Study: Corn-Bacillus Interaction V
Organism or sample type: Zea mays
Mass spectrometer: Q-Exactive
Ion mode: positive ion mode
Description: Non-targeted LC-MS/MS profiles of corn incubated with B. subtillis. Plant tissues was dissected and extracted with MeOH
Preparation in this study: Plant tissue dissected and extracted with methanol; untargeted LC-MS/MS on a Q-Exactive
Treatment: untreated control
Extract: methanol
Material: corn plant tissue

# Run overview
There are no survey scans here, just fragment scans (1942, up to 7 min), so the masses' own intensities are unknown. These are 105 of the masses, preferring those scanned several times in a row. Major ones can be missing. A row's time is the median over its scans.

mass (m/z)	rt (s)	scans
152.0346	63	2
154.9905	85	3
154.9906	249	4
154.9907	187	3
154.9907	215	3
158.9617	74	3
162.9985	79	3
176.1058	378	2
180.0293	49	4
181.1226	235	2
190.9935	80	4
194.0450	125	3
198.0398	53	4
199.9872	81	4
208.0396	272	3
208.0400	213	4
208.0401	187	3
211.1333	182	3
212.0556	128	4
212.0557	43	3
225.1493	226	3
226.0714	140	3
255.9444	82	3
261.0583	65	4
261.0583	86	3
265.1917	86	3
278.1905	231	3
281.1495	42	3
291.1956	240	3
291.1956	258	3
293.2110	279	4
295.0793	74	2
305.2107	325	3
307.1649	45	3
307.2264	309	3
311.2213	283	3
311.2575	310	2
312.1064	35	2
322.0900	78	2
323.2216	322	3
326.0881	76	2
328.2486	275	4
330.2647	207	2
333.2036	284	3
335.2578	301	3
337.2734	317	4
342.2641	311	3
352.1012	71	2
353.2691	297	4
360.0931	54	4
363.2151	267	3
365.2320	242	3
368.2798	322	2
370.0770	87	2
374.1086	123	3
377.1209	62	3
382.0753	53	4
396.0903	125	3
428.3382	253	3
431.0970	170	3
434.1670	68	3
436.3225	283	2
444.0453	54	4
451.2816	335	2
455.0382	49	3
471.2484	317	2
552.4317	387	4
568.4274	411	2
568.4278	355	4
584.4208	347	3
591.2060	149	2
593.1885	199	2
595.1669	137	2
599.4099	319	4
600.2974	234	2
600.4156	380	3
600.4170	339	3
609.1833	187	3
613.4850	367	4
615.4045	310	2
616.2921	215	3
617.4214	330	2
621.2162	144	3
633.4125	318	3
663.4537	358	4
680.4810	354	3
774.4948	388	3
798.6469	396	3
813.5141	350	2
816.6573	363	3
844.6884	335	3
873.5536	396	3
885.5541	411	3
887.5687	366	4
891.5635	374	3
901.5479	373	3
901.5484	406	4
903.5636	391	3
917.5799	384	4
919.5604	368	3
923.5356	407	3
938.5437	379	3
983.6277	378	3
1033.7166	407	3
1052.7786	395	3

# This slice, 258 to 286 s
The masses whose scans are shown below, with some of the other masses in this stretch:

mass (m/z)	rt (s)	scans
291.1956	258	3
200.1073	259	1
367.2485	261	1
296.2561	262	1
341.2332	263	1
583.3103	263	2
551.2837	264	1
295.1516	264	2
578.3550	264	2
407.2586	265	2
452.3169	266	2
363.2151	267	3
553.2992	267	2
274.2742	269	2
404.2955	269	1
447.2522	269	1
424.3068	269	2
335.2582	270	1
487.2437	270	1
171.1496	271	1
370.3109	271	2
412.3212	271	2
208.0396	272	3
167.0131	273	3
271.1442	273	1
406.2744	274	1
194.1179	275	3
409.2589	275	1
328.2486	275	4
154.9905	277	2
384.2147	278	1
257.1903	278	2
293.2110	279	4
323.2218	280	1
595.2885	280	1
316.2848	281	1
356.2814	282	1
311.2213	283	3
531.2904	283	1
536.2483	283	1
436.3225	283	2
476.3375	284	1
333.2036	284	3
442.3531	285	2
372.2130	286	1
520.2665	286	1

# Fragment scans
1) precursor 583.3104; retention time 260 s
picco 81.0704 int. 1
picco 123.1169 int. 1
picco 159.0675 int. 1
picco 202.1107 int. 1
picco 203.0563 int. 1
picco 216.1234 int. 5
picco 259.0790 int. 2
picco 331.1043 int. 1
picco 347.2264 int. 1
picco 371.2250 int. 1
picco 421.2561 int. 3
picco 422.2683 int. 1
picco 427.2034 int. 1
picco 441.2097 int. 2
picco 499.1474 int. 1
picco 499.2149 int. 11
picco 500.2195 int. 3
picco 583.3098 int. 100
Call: Likely formula C28H48O11 ([M+Na]+, ion C28H48NaO11+). This ion alone may not settle the call. Confidence 0.87.
Annotated peaks: 81.0704 C6H9+ | 123.1169 C9H15+ | 203.0563 C8H11O6+ | 259.0790 C9H16NaO7+ | 331.1043 C14H19O9+ | 421.2561 C22H38NaO6+ | 441.2097 C20H34NaO9+ | 499.2149 C22H36NaO11+ (loss of C6H12) | 583.3098 precursor

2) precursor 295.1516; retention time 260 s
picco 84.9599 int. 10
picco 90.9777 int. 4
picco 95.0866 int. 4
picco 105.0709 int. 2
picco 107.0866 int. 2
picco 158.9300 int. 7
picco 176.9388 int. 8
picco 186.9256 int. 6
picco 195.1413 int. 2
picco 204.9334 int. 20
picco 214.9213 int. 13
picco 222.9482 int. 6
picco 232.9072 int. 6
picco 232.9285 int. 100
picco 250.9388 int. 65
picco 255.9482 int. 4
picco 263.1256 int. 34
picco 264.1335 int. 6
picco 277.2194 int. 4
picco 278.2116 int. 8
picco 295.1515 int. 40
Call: Likely formula C14H24O5 ([M+Na]+, ion C14H24NaO5+). Some main peaks are unassigned, so the spectrum may be mixed.

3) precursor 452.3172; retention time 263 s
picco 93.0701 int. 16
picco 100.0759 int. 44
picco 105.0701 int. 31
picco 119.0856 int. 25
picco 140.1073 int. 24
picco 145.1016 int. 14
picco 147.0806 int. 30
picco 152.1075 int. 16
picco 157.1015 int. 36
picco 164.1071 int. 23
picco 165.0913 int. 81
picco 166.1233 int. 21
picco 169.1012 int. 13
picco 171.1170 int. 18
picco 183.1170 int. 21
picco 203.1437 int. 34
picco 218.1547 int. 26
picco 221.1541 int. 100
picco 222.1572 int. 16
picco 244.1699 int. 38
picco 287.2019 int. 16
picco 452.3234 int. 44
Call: Ion formula probably C29H42NO3+. This scan alone may not settle the call. Confidence 0.59.
Annotated peaks: 93.0701 C7H9+ | 100.0759 C5H10NO+ | 105.0701 C8H9+ | 119.0856 C9H11+ | 140.1073 C8H14NO+ | 145.1016 C11H13+ | 147.0806 C10H11O+ | 152.1075 C9H14NO+ | 157.1015 C12H13+ | 164.1071 C10H14NO+ | 165.0913 C10H13O2+ | 166.1233 C10H16NO+ | 169.1012 C13H13+ | 171.1170 C13H15+ | 183.1170 C14H15+ | 203.1437 C14H19O+ | 218.1547 C14H20NO+ | 221.1541 C14H21O2+ | 244.1699 C16H22NO+ | 287.2019 C19H27O2+

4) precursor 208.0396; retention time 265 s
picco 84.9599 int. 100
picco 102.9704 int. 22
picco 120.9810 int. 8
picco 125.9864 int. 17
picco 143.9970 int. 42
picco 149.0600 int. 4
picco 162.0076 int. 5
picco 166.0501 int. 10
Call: Reads as calcium adduct ion (CaC7H10N3O2+). Confidence 0.80.

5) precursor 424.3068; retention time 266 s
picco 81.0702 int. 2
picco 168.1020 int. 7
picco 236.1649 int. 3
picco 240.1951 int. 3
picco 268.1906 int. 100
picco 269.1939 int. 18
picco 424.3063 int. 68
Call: Tentative formulas, best first: C24H42NO5+ 0.74. Under C24H42NO5+: fragment formulas: 268.1906 C15H26NO3+, 168.1020 C9H14NO2+. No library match.

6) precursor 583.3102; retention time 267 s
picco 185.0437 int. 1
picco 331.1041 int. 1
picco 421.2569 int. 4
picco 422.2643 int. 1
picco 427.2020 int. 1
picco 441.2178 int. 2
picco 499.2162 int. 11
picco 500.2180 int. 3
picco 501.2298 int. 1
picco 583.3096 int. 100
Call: Likely formula C28H48O11 ([M+Na]+, ion C28H48NaO11+). This ion alone may not settle the call. Confidence 0.87.
Annotated peaks: 185.0437 C8H9O5+ | 331.1041 C14H19O9+ | 421.2569 C22H38NaO6+ | 499.2162 C22H36NaO11+ (loss of C6H12) | 501.2298 C22H38NaO11+ (loss of C6H10) | 583.3096 precursor

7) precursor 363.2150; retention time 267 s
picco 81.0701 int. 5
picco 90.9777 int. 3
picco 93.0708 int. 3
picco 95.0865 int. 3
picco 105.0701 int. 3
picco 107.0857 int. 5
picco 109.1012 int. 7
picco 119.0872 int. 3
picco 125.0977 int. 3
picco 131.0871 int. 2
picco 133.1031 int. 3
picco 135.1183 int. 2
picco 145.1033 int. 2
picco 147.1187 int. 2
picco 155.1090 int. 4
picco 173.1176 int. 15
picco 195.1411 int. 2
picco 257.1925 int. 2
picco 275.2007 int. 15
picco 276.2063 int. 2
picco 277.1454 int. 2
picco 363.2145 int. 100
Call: Likely formula C19H32O5 ([M+Na]+, ion C19H32NaO5+). This scan alone may not settle the call. Confidence 0.87.
Annotated peaks: 81.0701 C6H9+ | 93.0708 C7H9+ | 95.0865 C7H11+ | 105.0701 C8H9+ | 107.0857 C8H11+ | 109.1012 C8H13+ | 173.1176 C9H17O3+ | 275.2007 C18H27O2+ | 363.2145 precursor

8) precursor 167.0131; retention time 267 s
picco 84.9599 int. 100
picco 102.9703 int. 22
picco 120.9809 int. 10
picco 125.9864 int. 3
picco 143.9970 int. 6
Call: Likely inorganic or metal-containing ion. Confidence 0.80.

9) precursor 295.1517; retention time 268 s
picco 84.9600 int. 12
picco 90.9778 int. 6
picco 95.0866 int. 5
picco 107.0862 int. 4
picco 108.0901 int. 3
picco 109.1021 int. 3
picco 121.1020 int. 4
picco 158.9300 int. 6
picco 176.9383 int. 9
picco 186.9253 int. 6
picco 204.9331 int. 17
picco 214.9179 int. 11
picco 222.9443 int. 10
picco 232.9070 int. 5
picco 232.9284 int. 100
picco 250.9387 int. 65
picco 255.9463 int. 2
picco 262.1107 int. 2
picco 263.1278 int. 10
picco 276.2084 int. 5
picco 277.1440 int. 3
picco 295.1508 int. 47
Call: Likely formula C14H24O5 ([M+Na]+, ion C14H24NaO5+). Some main peaks are unassigned, so the spectrum may be mixed.

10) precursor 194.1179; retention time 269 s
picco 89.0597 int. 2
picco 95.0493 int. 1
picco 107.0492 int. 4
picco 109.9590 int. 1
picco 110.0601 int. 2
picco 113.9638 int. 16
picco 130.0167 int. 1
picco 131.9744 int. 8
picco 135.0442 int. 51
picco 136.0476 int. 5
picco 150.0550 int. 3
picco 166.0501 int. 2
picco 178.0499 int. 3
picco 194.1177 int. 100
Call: Ion formula probably C11H16NO2+. Confidence 0.79.
Annotated peaks: 107.0492 C7H7O+ (loss of C4H9NO) | 135.0442 C8H7O2+ (loss of C3H9N) | 150.0550 C8H8NO2+ (loss of C3H8) | 194.1177 precursor

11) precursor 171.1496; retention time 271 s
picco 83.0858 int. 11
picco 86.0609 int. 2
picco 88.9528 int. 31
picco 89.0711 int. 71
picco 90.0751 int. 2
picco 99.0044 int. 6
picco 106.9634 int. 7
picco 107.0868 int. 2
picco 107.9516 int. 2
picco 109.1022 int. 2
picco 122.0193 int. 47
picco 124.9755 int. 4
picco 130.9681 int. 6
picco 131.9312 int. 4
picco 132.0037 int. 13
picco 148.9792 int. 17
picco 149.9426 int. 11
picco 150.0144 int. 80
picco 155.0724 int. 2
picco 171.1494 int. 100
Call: Ion formula probably C9H19N2O+. This spectrum alone may not be enough to confirm it. Some main peaks are unassigned, so the spectrum may be mixed.

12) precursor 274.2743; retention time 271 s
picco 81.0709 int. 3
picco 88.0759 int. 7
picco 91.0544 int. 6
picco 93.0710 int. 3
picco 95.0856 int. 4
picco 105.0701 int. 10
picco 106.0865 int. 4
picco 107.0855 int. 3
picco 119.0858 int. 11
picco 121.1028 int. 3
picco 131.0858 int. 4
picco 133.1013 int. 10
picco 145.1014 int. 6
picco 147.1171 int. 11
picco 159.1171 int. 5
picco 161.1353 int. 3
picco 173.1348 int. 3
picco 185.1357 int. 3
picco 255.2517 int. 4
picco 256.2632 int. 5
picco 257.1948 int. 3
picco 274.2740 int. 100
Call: Ion formula C16H36NO2+; adduct and structure open.

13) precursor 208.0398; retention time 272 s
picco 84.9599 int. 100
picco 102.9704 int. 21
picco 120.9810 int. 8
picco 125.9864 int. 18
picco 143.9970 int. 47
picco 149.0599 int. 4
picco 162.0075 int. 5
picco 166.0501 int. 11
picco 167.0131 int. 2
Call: Reads as calcium adduct ion (CaC7H10N3O2+). Confidence 0.80.

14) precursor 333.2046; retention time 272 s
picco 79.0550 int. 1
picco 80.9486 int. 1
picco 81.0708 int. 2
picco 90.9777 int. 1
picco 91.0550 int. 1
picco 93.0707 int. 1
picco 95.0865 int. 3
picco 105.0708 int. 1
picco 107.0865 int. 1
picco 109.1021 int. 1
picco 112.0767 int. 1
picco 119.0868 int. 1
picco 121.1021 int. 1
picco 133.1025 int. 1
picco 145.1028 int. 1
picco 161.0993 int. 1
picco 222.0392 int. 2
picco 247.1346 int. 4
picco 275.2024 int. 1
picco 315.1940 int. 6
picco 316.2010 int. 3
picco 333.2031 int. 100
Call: Likely formula C18H30O4 ([M+Na]+, ion C18H30NaO4+). Confidence 0.79.
Annotated peaks: 79.0550 C6H7+ | 81.0708 C6H9+ | 91.0550 C7H7+ | 93.0707 C7H9+ | 95.0865 C7H11+ | 105.0708 C8H9+ | 107.0865 C8H11+ | 109.1021 C8H13+ | 121.1021 C9H13+ | 315.1940 C18H28NaO3+ (loss of H2O) | 316.2010 C18H29NaO3+• | 333.2031 precursor

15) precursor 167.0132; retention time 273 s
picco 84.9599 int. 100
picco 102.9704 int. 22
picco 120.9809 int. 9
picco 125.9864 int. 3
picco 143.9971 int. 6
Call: Likely inorganic or metal-containing ion. Confidence 0.80.

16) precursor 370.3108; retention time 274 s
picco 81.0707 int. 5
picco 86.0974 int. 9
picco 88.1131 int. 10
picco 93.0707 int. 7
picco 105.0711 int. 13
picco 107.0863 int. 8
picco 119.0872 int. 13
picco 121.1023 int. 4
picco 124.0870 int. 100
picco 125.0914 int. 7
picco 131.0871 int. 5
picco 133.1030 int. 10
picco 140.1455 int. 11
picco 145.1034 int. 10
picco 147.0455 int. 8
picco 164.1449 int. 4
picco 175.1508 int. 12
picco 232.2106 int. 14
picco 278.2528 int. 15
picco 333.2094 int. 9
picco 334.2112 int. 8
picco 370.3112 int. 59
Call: Small ions: 124.0870 C6H10N3+, 107.0863 C8H11+, 93.0707 C7H9+. No formula scored well. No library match.

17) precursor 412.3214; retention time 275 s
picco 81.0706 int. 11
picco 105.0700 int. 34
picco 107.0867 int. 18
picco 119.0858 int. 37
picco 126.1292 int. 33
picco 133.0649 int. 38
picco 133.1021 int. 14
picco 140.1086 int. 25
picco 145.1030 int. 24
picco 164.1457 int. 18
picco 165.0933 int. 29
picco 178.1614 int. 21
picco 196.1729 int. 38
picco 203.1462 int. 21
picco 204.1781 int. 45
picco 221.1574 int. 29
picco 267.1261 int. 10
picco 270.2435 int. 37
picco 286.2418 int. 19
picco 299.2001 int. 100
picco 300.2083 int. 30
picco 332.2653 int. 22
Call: Ion formula C27H42NO2+; adduct and structure open.

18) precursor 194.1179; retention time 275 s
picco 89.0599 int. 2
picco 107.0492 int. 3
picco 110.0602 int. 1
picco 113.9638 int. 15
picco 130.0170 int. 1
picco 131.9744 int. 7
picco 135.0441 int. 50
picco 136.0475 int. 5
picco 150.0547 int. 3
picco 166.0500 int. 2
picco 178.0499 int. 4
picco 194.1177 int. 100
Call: Ion formula probably C11H16NO2+. Confidence 0.79.
Annotated peaks: 107.0492 C7H7O+ (loss of C4H9NO) | 135.0441 C8H7O2+ (loss of C3H9N) | 150.0547 C8H8NO2+ (loss of C3H8) | 194.1177 precursor

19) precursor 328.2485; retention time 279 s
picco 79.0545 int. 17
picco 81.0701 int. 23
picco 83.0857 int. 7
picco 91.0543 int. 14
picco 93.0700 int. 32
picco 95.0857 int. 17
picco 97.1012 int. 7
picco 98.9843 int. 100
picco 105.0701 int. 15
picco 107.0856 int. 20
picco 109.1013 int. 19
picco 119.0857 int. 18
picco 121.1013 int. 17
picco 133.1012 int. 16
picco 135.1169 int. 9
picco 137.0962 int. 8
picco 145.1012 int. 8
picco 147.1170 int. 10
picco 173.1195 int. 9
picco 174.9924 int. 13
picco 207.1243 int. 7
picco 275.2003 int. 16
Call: Likely formula C18H30O4 ([M+NH4]+, ion C18H34NO4+). Confidence 0.94.
Annotated peaks: 79.0545 C6H7+ | 81.0701 C6H9+ | 83.0857 C6H11+ | 91.0543 C7H7+ | 93.0700 C7H9+ | 95.0857 C7H11+ | 97.1012 C7H13+ | 105.0701 C8H9+ | 107.0856 C8H11+ | 109.1013 C8H13+ | 119.0857 C9H11+ | 121.1013 C9H13+ | 133.1012 C10H13+ | 135.1169 C10H15+ | 137.0962 C9H13O+ | 145.1012 C11H13+ | 147.1170 C11H15+ | 275.2003 C18H27O2+ (loss of 2 H2O + NH3)

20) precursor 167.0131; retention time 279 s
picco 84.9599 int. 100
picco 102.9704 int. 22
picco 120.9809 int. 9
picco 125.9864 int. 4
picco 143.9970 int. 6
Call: Likely inorganic or metal-containing ion. Confidence 0.80.

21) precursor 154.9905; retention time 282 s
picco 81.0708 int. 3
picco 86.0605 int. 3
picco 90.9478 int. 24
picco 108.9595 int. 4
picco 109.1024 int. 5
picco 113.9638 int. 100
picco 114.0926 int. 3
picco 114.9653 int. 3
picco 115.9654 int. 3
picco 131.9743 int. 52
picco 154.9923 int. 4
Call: Reads as iron adduct ion (FeC4H7N2O+). Confidence 0.92.

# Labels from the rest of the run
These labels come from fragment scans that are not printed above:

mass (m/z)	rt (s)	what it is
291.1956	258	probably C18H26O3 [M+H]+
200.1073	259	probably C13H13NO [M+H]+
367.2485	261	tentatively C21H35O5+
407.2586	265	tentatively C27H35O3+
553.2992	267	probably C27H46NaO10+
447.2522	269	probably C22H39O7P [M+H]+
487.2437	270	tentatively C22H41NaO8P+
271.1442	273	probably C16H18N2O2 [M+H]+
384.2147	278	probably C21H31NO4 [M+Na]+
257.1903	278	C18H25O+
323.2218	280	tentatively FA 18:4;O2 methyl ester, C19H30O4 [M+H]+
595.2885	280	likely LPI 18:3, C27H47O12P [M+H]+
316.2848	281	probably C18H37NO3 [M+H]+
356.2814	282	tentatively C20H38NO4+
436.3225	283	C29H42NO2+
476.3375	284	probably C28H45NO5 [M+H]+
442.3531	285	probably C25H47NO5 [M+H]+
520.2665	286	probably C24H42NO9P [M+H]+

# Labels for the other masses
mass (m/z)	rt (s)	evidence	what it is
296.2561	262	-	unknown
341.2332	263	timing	probably [M+H]+ of the molecule that gives 363.2151 (C19H32O5)
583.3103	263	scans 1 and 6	probably C28H48O11 [M+Na]+
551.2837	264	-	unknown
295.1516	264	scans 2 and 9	probably C14H24O5 [M+Na]+ (the spectrum may be mixed)
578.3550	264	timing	probably [M+NH4]+ of the molecule that gives 583.3103 (C28H48O11)
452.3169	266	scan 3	tentatively C29H42NO3+
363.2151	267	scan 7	probably C19H32O5 [M+Na]+
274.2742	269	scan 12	probably C16H36NO2+
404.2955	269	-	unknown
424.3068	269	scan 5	unknown
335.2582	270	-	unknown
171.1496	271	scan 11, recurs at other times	tentatively C9H19N2O+ (the spectrum may be mixed) (perhaps background, or a peak's tail)
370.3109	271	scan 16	unknown
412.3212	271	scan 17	probably C27H42NO2+
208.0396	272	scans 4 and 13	probably a calcium adduct ion
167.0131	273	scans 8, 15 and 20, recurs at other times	probably an inorganic or metal-containing ion (perhaps background, or a peak's tail)
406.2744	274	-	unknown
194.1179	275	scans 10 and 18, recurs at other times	tentatively C11H16NO2+ (perhaps background, or a peak's tail)
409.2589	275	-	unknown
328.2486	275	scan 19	probably C18H30O4 [M+NH4]+
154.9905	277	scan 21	probably an iron adduct ion
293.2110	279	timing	probably [M+H-H2O]+ of the molecule that gives 328.2486 (C18H30O4)
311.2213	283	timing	probably [M+H]+ of the molecule that gives 333.2036 (C18H30O4)
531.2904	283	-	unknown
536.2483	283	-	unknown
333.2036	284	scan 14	probably C18H30O4 [M+Na]+
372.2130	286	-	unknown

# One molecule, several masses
- At 263 s, 2 masses probably come from one molecule, C28H48O11: 583.3103 [M+Na]+ and 578.3550 [M+NH4]+.
- At 267 s, 2 masses probably come from one molecule, C19H32O5: 363.2151 [M+Na]+ and 341.2332 [M+H]+.
- At 275 s, 2 masses probably come from one molecule, C18H30O4: 328.2486 [M+NH4]+ and 293.2110 [M+H-H2O]+.
- At 284 s, 2 masses probably come from one molecule, C18H30O4: 333.2036 [M+Na]+ and 311.2213 [M+H]+.